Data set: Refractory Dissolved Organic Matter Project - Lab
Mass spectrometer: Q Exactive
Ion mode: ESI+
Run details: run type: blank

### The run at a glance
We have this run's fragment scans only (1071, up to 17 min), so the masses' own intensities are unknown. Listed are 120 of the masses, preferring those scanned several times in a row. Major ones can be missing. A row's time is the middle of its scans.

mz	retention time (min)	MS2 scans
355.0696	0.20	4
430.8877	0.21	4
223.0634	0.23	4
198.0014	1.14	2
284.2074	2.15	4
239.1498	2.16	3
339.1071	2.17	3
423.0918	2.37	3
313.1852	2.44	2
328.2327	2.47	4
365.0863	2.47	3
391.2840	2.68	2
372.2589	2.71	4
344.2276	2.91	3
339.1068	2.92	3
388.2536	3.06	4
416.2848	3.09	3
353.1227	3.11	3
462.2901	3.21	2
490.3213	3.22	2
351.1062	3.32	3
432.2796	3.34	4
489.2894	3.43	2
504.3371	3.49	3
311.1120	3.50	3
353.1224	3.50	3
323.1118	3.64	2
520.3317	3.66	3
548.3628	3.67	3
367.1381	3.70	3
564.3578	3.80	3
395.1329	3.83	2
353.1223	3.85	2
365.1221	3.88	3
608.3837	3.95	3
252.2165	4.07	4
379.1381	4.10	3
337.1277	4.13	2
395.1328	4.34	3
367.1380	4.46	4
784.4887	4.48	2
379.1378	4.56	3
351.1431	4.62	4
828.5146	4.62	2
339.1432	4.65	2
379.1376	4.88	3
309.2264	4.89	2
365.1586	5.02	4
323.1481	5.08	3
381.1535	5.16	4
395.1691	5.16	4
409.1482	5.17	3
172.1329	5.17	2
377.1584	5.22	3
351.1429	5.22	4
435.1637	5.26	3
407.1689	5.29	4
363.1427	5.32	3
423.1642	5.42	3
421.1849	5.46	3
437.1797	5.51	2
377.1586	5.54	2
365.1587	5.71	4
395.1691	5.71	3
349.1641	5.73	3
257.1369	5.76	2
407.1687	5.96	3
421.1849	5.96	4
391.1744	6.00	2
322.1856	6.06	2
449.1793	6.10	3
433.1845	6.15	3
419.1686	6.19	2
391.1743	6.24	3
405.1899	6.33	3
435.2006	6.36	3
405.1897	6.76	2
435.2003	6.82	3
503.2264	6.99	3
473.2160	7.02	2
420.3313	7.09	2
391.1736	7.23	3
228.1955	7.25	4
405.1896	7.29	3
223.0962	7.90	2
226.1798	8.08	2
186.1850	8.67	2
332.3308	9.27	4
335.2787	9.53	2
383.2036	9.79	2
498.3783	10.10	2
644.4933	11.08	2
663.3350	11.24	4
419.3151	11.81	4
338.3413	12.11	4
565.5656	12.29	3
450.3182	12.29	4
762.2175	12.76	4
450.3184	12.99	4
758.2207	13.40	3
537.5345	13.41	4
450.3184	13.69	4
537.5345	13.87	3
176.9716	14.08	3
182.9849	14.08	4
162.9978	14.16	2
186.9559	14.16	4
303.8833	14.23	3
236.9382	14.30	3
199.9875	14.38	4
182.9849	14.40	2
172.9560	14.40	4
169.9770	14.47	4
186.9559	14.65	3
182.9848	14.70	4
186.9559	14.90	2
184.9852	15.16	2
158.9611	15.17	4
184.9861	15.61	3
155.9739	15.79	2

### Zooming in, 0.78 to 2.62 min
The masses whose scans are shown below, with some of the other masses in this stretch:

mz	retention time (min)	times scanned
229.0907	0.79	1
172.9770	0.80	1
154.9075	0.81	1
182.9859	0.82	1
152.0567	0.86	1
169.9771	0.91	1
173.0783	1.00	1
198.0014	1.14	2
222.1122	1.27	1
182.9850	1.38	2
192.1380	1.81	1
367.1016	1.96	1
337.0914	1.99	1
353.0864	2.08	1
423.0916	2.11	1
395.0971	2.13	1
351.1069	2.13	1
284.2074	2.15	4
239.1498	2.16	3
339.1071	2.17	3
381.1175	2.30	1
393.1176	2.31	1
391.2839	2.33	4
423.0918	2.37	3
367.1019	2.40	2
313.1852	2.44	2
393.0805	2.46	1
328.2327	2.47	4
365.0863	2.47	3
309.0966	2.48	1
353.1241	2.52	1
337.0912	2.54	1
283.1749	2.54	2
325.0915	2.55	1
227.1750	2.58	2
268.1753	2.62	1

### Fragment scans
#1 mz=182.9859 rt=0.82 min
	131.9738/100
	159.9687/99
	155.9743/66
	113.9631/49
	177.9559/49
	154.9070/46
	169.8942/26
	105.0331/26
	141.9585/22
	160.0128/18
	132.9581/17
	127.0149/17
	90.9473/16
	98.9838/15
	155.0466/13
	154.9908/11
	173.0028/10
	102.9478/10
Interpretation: Reads as inorganic or metal-containing ion. (p = 0.80)

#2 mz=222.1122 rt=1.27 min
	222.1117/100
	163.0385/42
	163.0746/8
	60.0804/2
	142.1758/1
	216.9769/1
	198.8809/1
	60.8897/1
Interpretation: The ion is C12H16NO3+. (p = 0.98).
Annotated peaks:
  222.1117 precursor
  163.0746 C10H11O2+
  163.0385 C9H7O3+
  60.0804 C3H10N+

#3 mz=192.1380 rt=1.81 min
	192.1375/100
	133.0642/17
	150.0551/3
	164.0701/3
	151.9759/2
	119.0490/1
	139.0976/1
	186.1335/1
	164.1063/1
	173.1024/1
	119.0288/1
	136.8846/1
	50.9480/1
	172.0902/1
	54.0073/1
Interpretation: Ion formula probably C12H18NO+. (p = 0.81).
Annotated peaks:
  192.1375 precursor
  164.1063 C10H14NO+
  133.0642 C9H9O+
  119.0490 C8H7O+

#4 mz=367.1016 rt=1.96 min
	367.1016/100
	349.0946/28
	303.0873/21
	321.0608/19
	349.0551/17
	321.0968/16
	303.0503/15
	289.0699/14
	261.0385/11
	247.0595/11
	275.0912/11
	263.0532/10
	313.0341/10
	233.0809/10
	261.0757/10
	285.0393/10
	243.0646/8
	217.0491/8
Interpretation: Ion formula probably C17H19O9+.

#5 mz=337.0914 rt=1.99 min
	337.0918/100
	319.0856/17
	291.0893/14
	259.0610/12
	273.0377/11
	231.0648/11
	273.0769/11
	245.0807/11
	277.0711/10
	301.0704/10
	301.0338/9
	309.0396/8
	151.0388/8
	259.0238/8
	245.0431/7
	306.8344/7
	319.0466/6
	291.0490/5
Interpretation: The ion is C16H17O8+.

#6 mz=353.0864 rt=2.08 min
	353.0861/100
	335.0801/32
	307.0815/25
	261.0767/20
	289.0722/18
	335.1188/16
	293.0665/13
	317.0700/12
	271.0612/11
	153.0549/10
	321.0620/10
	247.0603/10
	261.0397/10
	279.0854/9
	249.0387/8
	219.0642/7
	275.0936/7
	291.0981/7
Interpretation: Ion formula probably C16H17O9+.

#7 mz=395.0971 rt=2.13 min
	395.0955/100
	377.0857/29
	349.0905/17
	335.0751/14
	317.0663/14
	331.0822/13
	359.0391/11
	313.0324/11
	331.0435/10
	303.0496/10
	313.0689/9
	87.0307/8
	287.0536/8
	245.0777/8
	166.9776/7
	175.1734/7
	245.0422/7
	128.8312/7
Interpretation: Losses from the precursor: H2O to 377.0857, CH2O2 to 349.0905, C2H4O2 to 335.0751.

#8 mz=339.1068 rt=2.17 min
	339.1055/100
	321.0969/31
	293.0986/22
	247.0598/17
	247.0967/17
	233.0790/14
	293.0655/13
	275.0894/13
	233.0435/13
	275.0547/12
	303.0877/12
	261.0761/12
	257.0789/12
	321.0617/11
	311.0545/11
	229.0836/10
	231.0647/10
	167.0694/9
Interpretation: The ion is C16H19O8+.

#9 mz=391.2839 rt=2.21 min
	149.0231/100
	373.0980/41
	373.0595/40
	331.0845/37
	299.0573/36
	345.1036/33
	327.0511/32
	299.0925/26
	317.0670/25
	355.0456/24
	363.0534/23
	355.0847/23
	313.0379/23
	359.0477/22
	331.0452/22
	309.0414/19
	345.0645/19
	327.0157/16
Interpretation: Ion formula probably C24H39O4+.

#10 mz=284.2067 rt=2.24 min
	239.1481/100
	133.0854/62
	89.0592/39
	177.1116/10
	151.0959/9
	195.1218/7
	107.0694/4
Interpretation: Tentatively 3,6,9,12,15-Pentaoxaheptadecan-1-ol, CCOCCOCCOCCOCCOCCO (C12H26O6, [M+NH4]+). (p = 0.54). Class: Organooxygen compounds.
Annotated peaks:
  239.1481 C10H23O6+
  195.1218 C8H19O5+
  151.0959 C6H15O4+
  133.0854 C6H13O3+
  89.0592 C4H9O2+
Candidates for C12H26O6 [M+NH4]+, with the chance of each:
  0.54 3,6,9,12,15-Pentaoxaheptadecan-1-ol, CCOCCOCCOCCOCCOCCO
  0.46 none of these

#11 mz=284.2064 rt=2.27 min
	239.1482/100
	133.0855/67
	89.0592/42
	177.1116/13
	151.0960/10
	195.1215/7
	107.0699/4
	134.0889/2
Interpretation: Tentatively 3,6,9,12,15-Pentaoxaheptadecan-1-ol, CCOCCOCCOCCOCCOCCO (C12H26O6, [M+NH4]+). (p = 0.55). Class: Organooxygen compounds.
Annotated peaks:
  239.1482 C10H23O6+
  195.1215 C8H19O5+
  151.0960 C6H15O4+
  133.0855 C6H13O3+
  89.0592 C4H9O2+
Candidates for C12H26O6 [M+NH4]+, with the chance of each:
  0.55 3,6,9,12,15-Pentaoxaheptadecan-1-ol, CCOCCOCCOCCOCCOCCO
  0.45 none of these

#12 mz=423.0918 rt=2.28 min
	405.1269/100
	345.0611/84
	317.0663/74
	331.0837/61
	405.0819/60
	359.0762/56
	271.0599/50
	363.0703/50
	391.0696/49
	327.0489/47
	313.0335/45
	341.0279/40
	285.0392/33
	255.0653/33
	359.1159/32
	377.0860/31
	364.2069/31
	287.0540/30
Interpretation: Ion formula probably C19H19O11+.

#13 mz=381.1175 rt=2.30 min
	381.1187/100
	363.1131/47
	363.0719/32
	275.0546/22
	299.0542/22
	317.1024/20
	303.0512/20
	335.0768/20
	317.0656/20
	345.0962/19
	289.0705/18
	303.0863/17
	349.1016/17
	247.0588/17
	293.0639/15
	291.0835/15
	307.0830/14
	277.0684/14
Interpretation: Ion formula probably C18H21O9+.

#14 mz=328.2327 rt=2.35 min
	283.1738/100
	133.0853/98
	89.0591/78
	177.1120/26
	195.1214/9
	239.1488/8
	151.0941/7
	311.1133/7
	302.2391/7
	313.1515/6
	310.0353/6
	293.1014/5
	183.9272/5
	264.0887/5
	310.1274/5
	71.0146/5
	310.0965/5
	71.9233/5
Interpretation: C14H34NO7+; most likely C14H30O7 as [M+NH4]+. No structure assigned. (p = 0.88). Class: Organooxygen compounds.
Annotated peaks:
  283.1738 C12H27O7+
  239.1488 C10H23O6+
  195.1214 C8H19O5+
  177.1120 C8H17O4+
  133.0853 C6H13O3+
  89.0591 C4H9O2+
Candidates for C14H30O7 [M+NH4]+, with the chance of each:
  0.59 CCOCCOCCOCCOCCOCCOCCO
  0.41 none of these

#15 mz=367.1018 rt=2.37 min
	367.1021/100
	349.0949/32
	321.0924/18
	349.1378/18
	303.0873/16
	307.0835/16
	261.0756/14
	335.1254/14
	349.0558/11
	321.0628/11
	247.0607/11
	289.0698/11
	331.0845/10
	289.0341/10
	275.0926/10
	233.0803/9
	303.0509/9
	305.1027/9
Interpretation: Ion formula probably C17H19O9+.

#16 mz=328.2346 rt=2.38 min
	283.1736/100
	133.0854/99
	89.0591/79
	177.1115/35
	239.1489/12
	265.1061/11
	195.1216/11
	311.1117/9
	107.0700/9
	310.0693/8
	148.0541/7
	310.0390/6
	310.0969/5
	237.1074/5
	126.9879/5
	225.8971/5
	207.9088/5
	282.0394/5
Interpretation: Small ions: 107.0700 C4H11O3+, 89.0591 C4H9O2+.

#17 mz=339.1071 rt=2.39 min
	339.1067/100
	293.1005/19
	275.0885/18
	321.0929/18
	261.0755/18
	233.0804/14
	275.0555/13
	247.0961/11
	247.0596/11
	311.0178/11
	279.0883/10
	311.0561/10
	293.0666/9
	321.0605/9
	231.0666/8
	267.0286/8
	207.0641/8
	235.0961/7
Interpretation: C16H19O8+; most likely C16H18O8 as [M+H]+. No structure assigned.

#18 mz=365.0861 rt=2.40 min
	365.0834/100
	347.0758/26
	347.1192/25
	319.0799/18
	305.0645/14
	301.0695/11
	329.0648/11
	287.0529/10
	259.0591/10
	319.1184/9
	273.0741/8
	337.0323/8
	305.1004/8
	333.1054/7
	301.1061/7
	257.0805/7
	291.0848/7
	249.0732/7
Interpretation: Losses from the precursor: H2O to 347.0758, CH2O2 to 319.0799, C2H4O2 to 305.0645, CH2O2 + H2O to 301.0695.

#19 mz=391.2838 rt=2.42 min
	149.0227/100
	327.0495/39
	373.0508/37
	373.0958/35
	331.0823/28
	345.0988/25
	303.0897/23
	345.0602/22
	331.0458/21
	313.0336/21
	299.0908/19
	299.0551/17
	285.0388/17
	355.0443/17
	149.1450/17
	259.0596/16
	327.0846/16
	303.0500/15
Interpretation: Ion formula probably C24H39O4+.

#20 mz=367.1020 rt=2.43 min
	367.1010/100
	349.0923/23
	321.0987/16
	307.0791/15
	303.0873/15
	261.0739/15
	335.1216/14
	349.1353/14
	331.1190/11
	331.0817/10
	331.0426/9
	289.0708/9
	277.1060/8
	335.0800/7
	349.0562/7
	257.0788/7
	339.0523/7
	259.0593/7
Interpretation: Ion formula probably C17H19O9+.

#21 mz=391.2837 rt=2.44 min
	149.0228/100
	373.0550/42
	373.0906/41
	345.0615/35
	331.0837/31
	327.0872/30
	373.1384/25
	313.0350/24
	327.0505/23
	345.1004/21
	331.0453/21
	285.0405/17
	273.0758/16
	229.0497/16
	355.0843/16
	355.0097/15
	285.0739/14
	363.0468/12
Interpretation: C24H39O4+; most likely C24H38O4 as [M+H]+. No structure assigned.

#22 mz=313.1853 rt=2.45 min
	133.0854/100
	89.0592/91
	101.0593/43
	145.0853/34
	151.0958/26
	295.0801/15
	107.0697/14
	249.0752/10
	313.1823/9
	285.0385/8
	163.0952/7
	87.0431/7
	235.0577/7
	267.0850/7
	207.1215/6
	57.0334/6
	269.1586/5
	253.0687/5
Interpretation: C13H29O8+; most likely C13H28O8 as [M+H]+. No structure assigned. (p = 0.96).
Annotated peaks:
  313.1823 precursor
  269.1586 C11H25O7+
  207.1215 C9H19O5+
  163.0952 C7H15O4+
  151.0958 C6H15O4+
  145.0853 C7H13O3+
  133.0854 C6H13O3+
  107.0697 C4H11O3+
  101.0593 C5H9O2+
  89.0592 C4H9O2+
  87.0431 C4H7O2+
  57.0334 C3H5O+
Candidates for C13H28O8 [M+H]+, with the chance of each:
  0.08 OCCOCCOCCOCC(O)COCCOCCO (in silico)
  0.06 OCCOCCOCCOCC(CO)OCCOCCO
  0.03 pentaerythritol ethoxylate (3/4 EO/OH), OCCOCC(COCCO)(COCCO)COCCO
  0.83 none of these

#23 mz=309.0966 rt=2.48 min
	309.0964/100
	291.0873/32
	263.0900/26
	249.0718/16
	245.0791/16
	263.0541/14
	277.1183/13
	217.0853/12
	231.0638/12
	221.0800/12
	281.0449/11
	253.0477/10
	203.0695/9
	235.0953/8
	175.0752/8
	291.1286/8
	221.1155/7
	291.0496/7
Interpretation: Losses from the precursor: CH2O2 to 263.0900, C2H6O to 263.0541, CH2O2 + H2O to 245.0791, C2H2O3 to 235.0953.

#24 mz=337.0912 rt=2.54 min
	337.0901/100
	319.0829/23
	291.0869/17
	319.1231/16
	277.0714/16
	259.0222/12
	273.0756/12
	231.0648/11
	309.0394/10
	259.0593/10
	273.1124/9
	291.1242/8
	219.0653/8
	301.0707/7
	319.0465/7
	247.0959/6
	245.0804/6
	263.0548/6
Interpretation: Ion formula probably C16H17O8+.

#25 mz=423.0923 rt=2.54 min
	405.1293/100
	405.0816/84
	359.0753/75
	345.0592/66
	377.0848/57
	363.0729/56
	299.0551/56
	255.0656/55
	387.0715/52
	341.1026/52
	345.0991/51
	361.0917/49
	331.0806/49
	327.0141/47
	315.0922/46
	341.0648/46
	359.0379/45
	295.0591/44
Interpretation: Losses from the precursor: H2O to 405.0816, CH2O2 to 377.0848, CH2O2 + H2O to 359.0753.

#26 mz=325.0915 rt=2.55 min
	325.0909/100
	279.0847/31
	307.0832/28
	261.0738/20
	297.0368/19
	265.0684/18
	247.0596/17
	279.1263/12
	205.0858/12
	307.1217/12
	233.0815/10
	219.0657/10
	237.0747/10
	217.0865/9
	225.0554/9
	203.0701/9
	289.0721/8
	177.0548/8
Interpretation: The ion is C15H17O8+.

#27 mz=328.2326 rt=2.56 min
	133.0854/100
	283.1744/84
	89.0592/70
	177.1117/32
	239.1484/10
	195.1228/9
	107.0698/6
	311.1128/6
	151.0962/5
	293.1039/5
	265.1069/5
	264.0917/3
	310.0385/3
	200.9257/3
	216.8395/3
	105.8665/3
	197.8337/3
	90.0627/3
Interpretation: C14H34NO7+; most likely C14H30O7 as [M+NH4]+. No structure assigned. (p = 0.89). Class: Organooxygen compounds.
Annotated peaks:
  283.1744 C12H27O7+
  239.1484 C10H23O6+
  195.1228 C8H19O5+
  177.1117 C8H17O4+
  151.0962 C6H15O4+
  133.0854 C6H13O3+
  107.0698 C4H11O3+
  89.0592 C4H9O2+
Candidates for C14H30O7 [M+NH4]+, with the chance of each:
  0.60 CCOCCOCCOCCOCCOCCOCCO
  0.40 none of these

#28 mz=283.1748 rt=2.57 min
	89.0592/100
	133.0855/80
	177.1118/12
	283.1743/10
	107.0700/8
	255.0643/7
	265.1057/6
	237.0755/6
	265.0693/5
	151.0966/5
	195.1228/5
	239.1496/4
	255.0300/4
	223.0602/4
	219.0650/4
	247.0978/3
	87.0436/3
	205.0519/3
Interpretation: [M+H]+ of C12H26O7, probably Hexaethylene glycol, OCCOCCOCCOCCOCCOCCO. (p = 0.80). Class: Organooxygen compounds.
Annotated peaks:
  283.1743 precursor
  195.1228 C8H19O5+
  177.1118 C8H17O4+
  151.0966 C6H15O4+
  133.0855 C6H13O3+
  107.0700 C4H11O3+
  89.0592 C4H9O2+
Candidates for C12H26O7 [M+H]+, with the chance of each:
  0.80 Hexaethylene glycol, OCCOCCOCCOCCOCCOCCO
  0.20 none of these

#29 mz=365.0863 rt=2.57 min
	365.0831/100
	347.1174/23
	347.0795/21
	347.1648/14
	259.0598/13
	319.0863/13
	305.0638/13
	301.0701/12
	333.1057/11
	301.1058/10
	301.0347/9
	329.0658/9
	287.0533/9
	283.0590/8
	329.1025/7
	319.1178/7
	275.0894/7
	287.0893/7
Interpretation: Ion formula probably C17H17O9+.

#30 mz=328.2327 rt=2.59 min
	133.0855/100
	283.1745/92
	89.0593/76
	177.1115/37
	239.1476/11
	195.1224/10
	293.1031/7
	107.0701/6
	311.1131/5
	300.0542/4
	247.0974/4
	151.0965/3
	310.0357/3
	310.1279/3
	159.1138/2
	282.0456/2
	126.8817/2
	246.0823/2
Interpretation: C14H34NO7+; most likely C14H30O7 as [M+NH4]+. No structure assigned. (p = 0.89). Class: Organooxygen compounds.
Annotated peaks:
  283.1745 C12H27O7+
  239.1476 C10H23O6+
  195.1224 C8H19O5+
  177.1115 C8H17O4+
  133.0855 C6H13O3+
  107.0701 C4H11O3+
  89.0593 C4H9O2+
Candidates for C14H30O7 [M+NH4]+, with the chance of each:
  0.60 CCOCCOCCOCCOCCOCCOCCO
  0.40 none of these

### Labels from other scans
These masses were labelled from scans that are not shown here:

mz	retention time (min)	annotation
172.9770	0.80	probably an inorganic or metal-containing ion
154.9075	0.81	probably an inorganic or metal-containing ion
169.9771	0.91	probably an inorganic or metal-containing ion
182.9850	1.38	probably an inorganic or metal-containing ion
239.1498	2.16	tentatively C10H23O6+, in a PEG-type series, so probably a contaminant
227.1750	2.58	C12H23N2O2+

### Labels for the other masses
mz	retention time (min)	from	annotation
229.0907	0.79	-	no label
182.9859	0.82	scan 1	probably an inorganic or metal-containing ion
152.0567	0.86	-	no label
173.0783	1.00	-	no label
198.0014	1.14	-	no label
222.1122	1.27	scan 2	C12H16NO3+
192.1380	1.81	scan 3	tentatively C12H18NO+
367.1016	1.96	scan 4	tentatively C17H19O9+
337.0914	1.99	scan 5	probably C16H17O8+
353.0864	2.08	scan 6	tentatively C16H17O9+
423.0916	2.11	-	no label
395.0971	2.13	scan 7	no label
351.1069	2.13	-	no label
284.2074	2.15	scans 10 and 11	tentatively 3,6,9,12,15-Pentaoxaheptadecan-1-ol, C12H26O6 [M+NH4]+, usually a lab contaminant
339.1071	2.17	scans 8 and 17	probably C16H18O8 [M+H]+
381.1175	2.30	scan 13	tentatively C18H21O9+
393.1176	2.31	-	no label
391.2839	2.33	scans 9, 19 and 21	probably C24H38O4 [M+H]+
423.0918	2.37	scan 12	tentatively C19H19O11+
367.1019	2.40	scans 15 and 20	tentatively C17H19O9+
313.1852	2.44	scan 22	probably C13H28O8 [M+H]+, in a PEG-type series, so probably a contaminant
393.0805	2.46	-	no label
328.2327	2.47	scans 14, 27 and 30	probably C14H30O7 [M+NH4]+, in a PEG-type series, so probably a contaminant
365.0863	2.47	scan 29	tentatively C17H17O9+
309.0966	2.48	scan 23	no label
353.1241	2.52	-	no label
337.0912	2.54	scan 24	tentatively C16H17O8+
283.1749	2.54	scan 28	likely Hexaethylene glycol, C12H26O7 [M+H]+, usually a lab contaminant
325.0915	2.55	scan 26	probably C15H17O8+
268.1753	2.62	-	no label